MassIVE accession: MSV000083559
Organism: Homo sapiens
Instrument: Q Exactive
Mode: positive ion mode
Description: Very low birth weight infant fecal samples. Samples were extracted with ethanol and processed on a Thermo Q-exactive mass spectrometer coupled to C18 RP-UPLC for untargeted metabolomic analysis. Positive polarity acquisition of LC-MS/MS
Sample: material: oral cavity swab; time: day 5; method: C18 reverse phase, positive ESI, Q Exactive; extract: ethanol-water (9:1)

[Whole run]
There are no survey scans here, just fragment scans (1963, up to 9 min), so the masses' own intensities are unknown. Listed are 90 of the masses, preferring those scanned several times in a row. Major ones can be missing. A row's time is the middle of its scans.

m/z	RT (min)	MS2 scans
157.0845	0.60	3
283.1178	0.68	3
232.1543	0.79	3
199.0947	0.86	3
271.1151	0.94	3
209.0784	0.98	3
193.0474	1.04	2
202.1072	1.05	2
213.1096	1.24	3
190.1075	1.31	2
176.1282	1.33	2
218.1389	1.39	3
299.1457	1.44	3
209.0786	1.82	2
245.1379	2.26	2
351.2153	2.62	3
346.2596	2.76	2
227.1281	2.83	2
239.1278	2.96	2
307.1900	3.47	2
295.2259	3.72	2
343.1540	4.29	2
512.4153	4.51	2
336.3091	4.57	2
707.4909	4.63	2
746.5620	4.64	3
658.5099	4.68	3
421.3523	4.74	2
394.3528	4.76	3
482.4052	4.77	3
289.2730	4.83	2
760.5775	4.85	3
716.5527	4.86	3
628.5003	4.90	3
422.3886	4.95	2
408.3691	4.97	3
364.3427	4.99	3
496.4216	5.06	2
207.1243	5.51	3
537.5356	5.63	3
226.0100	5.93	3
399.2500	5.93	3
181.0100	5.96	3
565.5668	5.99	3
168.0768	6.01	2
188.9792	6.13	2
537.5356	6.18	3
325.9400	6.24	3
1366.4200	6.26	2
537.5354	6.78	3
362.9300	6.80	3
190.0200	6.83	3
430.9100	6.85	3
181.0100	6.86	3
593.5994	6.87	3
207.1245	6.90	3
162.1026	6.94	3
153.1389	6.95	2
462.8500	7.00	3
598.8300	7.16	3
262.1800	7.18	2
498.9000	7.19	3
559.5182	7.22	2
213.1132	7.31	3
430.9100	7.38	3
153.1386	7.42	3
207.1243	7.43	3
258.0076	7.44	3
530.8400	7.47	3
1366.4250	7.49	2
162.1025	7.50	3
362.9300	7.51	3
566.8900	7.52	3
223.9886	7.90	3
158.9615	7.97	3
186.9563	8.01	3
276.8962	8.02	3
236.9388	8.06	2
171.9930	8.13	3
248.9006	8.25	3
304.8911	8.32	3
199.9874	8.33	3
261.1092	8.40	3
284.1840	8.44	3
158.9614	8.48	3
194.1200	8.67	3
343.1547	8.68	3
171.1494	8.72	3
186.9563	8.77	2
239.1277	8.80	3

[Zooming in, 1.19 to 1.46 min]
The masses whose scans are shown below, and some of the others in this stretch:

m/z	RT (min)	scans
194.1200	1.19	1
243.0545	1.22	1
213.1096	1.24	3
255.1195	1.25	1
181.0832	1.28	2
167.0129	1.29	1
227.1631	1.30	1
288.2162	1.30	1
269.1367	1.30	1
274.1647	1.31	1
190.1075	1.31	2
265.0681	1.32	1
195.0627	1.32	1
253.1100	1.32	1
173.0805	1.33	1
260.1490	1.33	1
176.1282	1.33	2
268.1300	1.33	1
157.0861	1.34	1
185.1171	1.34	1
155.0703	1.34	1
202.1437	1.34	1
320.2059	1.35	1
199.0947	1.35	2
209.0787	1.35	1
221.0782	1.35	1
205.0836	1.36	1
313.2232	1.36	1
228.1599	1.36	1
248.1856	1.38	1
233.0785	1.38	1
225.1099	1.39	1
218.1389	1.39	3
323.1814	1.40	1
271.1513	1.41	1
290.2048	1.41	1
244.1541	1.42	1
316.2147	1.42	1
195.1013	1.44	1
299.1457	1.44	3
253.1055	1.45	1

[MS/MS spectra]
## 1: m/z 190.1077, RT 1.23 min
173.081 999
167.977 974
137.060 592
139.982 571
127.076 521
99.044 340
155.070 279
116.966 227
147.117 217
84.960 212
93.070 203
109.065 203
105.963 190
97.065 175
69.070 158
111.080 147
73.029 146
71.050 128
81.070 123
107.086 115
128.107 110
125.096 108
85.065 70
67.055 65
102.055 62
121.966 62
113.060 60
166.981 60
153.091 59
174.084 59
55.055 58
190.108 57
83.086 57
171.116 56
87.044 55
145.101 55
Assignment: Ion C8H16NO4+, likely [M+NH4]+ of C8H12O4; structure open.
Peak assignments:
- 55.055 C4H7+
- 67.055 C5H7+
- 69.070 C5H9+
- 71.050 C4H7O+
- 73.029 C3H5O2+
- 81.070 C6H9+
- 83.086 C6H11+
- 85.065 C5H9O+
- 87.044 C4H7O2+
- 93.070 C7H9+
- 97.065 C6H9O+
- 99.044 C5H7O2+
- 109.065 C7H9O+
- 111.080 C7H11O+
- 113.060 C6H9O2+
- 127.076 C7H11O2+
- 137.060 C8H9O2+
- 155.070 C8H11O3+
- 173.081 C8H13O4+
- 190.108 C8H16NO4+ precursor

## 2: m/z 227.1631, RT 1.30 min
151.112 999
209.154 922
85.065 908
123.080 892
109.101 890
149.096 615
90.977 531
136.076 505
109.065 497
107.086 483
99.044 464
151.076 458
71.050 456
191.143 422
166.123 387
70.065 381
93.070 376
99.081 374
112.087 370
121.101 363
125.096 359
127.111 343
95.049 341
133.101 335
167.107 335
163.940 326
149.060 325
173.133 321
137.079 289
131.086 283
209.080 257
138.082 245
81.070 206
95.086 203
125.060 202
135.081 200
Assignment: Losses from the precursor: H2O to 209.154, 2 H2O to 191.143, 3 H2O to 173.133. Low-mass fragments fit 121.101 C9H13+, 109.101 C8H13+, 107.086 C8H11+, 95.086 C7H11+, 93.070 C7H9+, 81.070 C6H9+.

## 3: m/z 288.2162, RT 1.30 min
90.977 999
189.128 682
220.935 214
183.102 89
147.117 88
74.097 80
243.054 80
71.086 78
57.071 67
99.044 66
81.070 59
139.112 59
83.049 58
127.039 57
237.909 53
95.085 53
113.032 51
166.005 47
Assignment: Tentative composition C15H30NO4+. This scan alone may not settle the call.

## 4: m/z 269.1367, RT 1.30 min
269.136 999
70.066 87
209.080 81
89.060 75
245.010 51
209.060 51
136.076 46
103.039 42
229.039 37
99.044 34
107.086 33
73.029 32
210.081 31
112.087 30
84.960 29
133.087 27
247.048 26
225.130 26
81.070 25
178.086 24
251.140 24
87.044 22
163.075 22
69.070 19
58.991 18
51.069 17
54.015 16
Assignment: Low-mass fragments fit 133.087 C6H13O3+, 107.086 C8H11+, 103.039 C4H7O3+, 89.060 C4H9O2+, 87.044 C4H7O2+, 81.070 C6H9+, 73.029 C3H5O2+, 70.066 C4H8N+, 69.070 C5H9+. Commonly read as 133.087 (polyethylene glycol unit), 89.060 (polyethylene glycol unit), 70.066 (proline immonium), though other structures fit.

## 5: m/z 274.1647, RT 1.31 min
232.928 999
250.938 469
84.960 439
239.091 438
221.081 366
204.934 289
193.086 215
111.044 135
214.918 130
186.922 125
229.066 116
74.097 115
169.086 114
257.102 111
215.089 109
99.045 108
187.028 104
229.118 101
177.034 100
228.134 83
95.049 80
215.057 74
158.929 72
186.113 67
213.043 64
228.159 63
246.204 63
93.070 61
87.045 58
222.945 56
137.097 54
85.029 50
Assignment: Tentative composition C13H24NO5+. Much of the strong signal is not assigned to this ion.

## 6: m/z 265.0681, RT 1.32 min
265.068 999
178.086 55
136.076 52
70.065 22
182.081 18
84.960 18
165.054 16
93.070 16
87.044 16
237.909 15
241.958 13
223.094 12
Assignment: Low-mass fragments fit 93.070 C7H9+, 87.044 C4H7O2+, 70.065 C4H8N+. Commonly read as 70.065 (proline immonium), though other structures fit.

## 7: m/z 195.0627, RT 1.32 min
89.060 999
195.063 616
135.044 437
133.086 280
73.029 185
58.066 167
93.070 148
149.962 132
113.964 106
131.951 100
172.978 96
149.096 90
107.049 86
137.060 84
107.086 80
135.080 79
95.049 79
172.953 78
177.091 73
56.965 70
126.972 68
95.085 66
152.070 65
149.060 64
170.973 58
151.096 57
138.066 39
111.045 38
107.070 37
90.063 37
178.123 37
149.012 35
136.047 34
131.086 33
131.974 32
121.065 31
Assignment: Elutes with scan 1, and the two masses fit one molecule, C8H12O4, as [M+NH4]+ there and [M+Na]+ here. That would make the ion C8H12NaO4+.
Peak assignments:
- 73.029 C3H5O2+
- 89.060 C4H9O2+
- 93.070 C7H9+
- 95.049 C6H7O+
- 107.049 C7H7O+
- 135.044 C8H7O2+
- 137.060 C8H9O2+
- 195.063 C8H12NaO4+ precursor

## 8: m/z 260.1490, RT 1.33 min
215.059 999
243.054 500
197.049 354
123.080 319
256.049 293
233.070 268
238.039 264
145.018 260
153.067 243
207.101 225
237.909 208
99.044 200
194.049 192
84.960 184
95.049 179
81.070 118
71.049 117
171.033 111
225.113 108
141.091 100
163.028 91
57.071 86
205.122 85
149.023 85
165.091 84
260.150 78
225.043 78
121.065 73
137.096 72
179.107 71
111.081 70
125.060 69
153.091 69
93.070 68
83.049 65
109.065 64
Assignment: Tentative composition C12H22NO5+. This scan alone may not settle the call. Much of the strong signal is not assigned to this ion.

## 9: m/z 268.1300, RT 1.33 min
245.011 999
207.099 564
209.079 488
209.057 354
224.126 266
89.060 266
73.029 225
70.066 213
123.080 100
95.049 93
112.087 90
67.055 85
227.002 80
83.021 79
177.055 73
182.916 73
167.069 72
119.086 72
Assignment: Losses from the precursor: C3H9N to 209.057. Low-mass fragments fit 119.086 C9H11+, 89.060 C4H9O2+, 73.029 C3H5O2+, 70.066 C4H8N+, 67.055 C5H7+. Commonly read as 89.060 (polyethylene glycol unit), 70.066 (proline immonium), though other structures fit.

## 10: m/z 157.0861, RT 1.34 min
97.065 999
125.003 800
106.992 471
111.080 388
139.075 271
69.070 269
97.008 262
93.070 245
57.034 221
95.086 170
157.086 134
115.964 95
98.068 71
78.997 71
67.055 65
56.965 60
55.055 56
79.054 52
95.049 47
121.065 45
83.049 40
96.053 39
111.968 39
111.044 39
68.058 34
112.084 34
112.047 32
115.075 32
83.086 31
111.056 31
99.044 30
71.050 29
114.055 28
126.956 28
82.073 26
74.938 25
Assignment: Ion C8H13O3+, likely [M+H]+ of C8H12O3; structure open.
Peak assignments:
- 55.055 C4H7+
- 57.034 C3H5O+
- 67.055 C5H7+
- 69.070 C5H9+
- 79.054 C6H7+
- 83.049 C5H7O+
- 93.070 C7H9+
- 95.049 C6H7O+
- 95.086 C7H11+
- 97.065 C6H9O+
- 111.080 C7H11O+
- 121.065 C8H9O+
- 139.075 C8H11O2+
- 157.086 C8H13O3+ precursor

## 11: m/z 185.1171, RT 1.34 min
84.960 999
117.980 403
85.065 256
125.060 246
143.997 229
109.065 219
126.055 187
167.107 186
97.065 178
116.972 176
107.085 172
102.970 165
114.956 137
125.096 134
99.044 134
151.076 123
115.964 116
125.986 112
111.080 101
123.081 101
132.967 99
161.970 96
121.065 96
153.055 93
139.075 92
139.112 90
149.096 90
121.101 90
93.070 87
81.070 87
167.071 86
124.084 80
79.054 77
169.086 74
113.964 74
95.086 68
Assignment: Ion C10H17O3+, likely [M+H]+ of C10H16O3; structure open. Much of the strong signal is not assigned to this ion.

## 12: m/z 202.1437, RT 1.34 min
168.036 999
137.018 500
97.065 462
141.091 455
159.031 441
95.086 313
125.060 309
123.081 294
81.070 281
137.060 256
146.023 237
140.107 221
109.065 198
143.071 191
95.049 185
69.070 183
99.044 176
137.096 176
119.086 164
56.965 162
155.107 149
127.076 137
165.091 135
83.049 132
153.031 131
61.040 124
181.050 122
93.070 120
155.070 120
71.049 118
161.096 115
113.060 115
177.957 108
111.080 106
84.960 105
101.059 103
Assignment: Appears at about the same time as scan 11, and together they fit one molecule, C10H16O3, as [M+H]+ there and [M+NH4]+ here. So this ion is probably C10H20NO3+.
Peak assignments:
- 69.070 C5H9+
- 71.049 C4H7O+
- 81.070 C6H9+
- 83.049 C5H7O+
- 93.070 C7H9+
- 95.049 C6H7O+
- 95.086 C7H11+
- 97.065 C6H9O+
- 99.044 C5H7O2+
- 101.059 C5H9O2+
- 109.065 C7H9O+
- 111.080 C7H11O+
- 113.060 C6H9O2+
- 119.086 C9H11+
- 123.081 C8H11O+
- 125.060 C7H9O2+
- 127.076 C7H11O2+
- 137.096 C9H13O+
- 141.091 C8H13O2+
- 143.071 C7H11O3+
- 155.107 C9H15O2+

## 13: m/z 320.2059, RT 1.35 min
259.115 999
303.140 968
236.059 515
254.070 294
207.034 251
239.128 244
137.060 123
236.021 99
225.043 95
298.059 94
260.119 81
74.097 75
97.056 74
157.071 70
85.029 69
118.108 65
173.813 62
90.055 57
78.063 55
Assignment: Tentative composition C15H30NO6+. This scan alone may not settle the call. Much of the strong signal is not assigned to this ion.

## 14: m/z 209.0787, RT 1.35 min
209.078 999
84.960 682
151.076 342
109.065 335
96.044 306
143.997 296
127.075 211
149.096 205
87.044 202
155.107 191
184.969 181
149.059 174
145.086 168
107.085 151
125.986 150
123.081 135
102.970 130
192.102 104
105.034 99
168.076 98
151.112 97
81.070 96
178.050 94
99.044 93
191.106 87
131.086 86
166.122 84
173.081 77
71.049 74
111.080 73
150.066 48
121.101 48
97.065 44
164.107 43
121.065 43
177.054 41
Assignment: Tentative composition C9H14NaO4+. This scan alone may not settle the call.

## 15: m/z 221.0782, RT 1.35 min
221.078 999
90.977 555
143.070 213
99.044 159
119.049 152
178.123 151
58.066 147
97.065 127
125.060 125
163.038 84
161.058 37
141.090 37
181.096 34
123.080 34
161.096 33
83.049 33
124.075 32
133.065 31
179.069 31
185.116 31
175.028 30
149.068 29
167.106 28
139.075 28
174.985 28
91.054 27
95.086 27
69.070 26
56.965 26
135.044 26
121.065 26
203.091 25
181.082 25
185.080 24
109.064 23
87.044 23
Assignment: Tentative composition C10H14NaO4+. This scan alone may not settle the call.

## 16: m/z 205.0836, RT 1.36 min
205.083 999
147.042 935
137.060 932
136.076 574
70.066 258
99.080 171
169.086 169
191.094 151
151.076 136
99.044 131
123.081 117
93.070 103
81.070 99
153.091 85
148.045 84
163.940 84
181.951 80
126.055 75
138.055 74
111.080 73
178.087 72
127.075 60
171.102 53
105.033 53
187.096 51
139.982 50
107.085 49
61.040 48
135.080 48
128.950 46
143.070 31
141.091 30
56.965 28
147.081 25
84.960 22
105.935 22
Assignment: Low-mass fragments fit 107.085 C8H11+, 93.070 C7H9+, 81.070 C6H9+, 70.066 C4H8N+. Commonly read as 70.066 (proline immonium), though other structures fit.

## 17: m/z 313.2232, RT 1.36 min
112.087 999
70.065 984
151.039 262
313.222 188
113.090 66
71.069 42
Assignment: Formula candidates: C15H29N4O3+, score 0.79. The first would be C15H28N4O3 as [M+H]+. Assuming C15H29N4O3+: fragment formulas: 151.039 C8H7O3+, 112.087 C5H10N3+, 70.065 C4H8N+.

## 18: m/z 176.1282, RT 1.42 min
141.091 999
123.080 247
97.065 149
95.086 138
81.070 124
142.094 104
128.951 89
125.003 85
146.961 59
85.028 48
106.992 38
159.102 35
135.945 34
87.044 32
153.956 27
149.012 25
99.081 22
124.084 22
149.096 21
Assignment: Ion C8H18NO3+, likely [M+NH4]+ of C8H14O3; structure open.
Candidates for C8H14O3 [M+NH4]+, with the chance of each:
- 5-ethyl-5-[(1R)-1-hydroxyethyl]oxolan-2-one, CCC1(C(C)O)CCC(=O)O1 (0.05)
- 4-ethyl-5-oxohexanoic acid, CCC(CCC(=O)O)C(C)=O (0.05)
- 6-(1-hydroxyethyl)-5-methyloxan-2-one, CC(O)C1OC(=O)CCC1C (0.04)
- other (0.86)
Peak assignments:
- 81.070 C6H9+
- 85.028 C4H5O2+
- 95.086 C7H11+
- 97.065 C6H9O+
- 123.080 C8H11O+
- 141.091 C8H13O2+

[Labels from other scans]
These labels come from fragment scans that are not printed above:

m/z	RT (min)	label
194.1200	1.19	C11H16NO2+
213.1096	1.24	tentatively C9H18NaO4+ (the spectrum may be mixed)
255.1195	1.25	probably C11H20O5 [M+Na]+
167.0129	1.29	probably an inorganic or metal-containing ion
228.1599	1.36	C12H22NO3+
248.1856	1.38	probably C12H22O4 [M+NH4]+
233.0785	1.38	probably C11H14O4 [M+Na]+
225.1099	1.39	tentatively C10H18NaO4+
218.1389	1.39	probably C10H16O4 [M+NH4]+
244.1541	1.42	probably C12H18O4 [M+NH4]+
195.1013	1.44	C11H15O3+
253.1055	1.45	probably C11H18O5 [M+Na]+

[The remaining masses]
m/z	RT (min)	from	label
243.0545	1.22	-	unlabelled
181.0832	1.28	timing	probably [M+Na]+ of the molecule that gives 176.1282 (C8H14O3)
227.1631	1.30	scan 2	unlabelled
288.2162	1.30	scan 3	tentatively C15H30NO4+
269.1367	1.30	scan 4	unlabelled
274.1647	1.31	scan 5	tentatively C13H24NO5+ (the spectrum may be mixed)
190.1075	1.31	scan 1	probably C8H12O4 [M+NH4]+
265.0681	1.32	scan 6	unlabelled
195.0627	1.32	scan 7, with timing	probably [M+Na]+ of the molecule that gives 190.1075 (C8H12O4)
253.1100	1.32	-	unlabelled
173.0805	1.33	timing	probably [M+H]+ of the molecule that gives 190.1075 (C8H12O4)
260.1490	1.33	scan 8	tentatively C12H22NO5+ (the spectrum may be mixed)
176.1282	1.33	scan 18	probably C8H14O3 [M+NH4]+
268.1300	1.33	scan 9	unlabelled
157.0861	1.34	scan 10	probably C8H12O3 [M+H]+
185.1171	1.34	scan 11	probably C10H16O3 [M+H]+ (the spectrum may be mixed)
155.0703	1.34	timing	probably [M+H-H2O]+ of the molecule that gives 190.1075 (C8H12O4)
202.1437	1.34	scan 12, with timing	probably [M+NH4]+ of the molecule that gives 185.1171 (C10H16O3)
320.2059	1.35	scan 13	tentatively C15H30NO6+ (the spectrum may be mixed)
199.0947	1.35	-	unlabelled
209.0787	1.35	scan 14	tentatively C9H14NaO4+
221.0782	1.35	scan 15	tentatively C10H14NaO4+
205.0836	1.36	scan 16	unlabelled
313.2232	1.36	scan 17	unlabelled
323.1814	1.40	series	probably an ethoxylated polymer, in a series 44.026 Da apart in neutral mass
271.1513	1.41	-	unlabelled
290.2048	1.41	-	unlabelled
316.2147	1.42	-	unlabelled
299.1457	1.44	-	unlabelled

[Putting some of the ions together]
- At 1.31 min, 4 masses probably come from one molecule, C8H12O4: 190.1075 [M+NH4]+, 173.0805 [M+H]+, 195.0627 [M+Na]+ and 155.0703 [M+H-H2O]+.
- At 1.33 min, 2 masses probably come from one molecule, C8H14O3: 176.1282 [M+NH4]+ and 181.0832 [M+Na]+.
- At 1.34 min, 2 masses probably come from one molecule, C10H16O3: 185.1171 [M+H]+ and 202.1437 [M+NH4]+.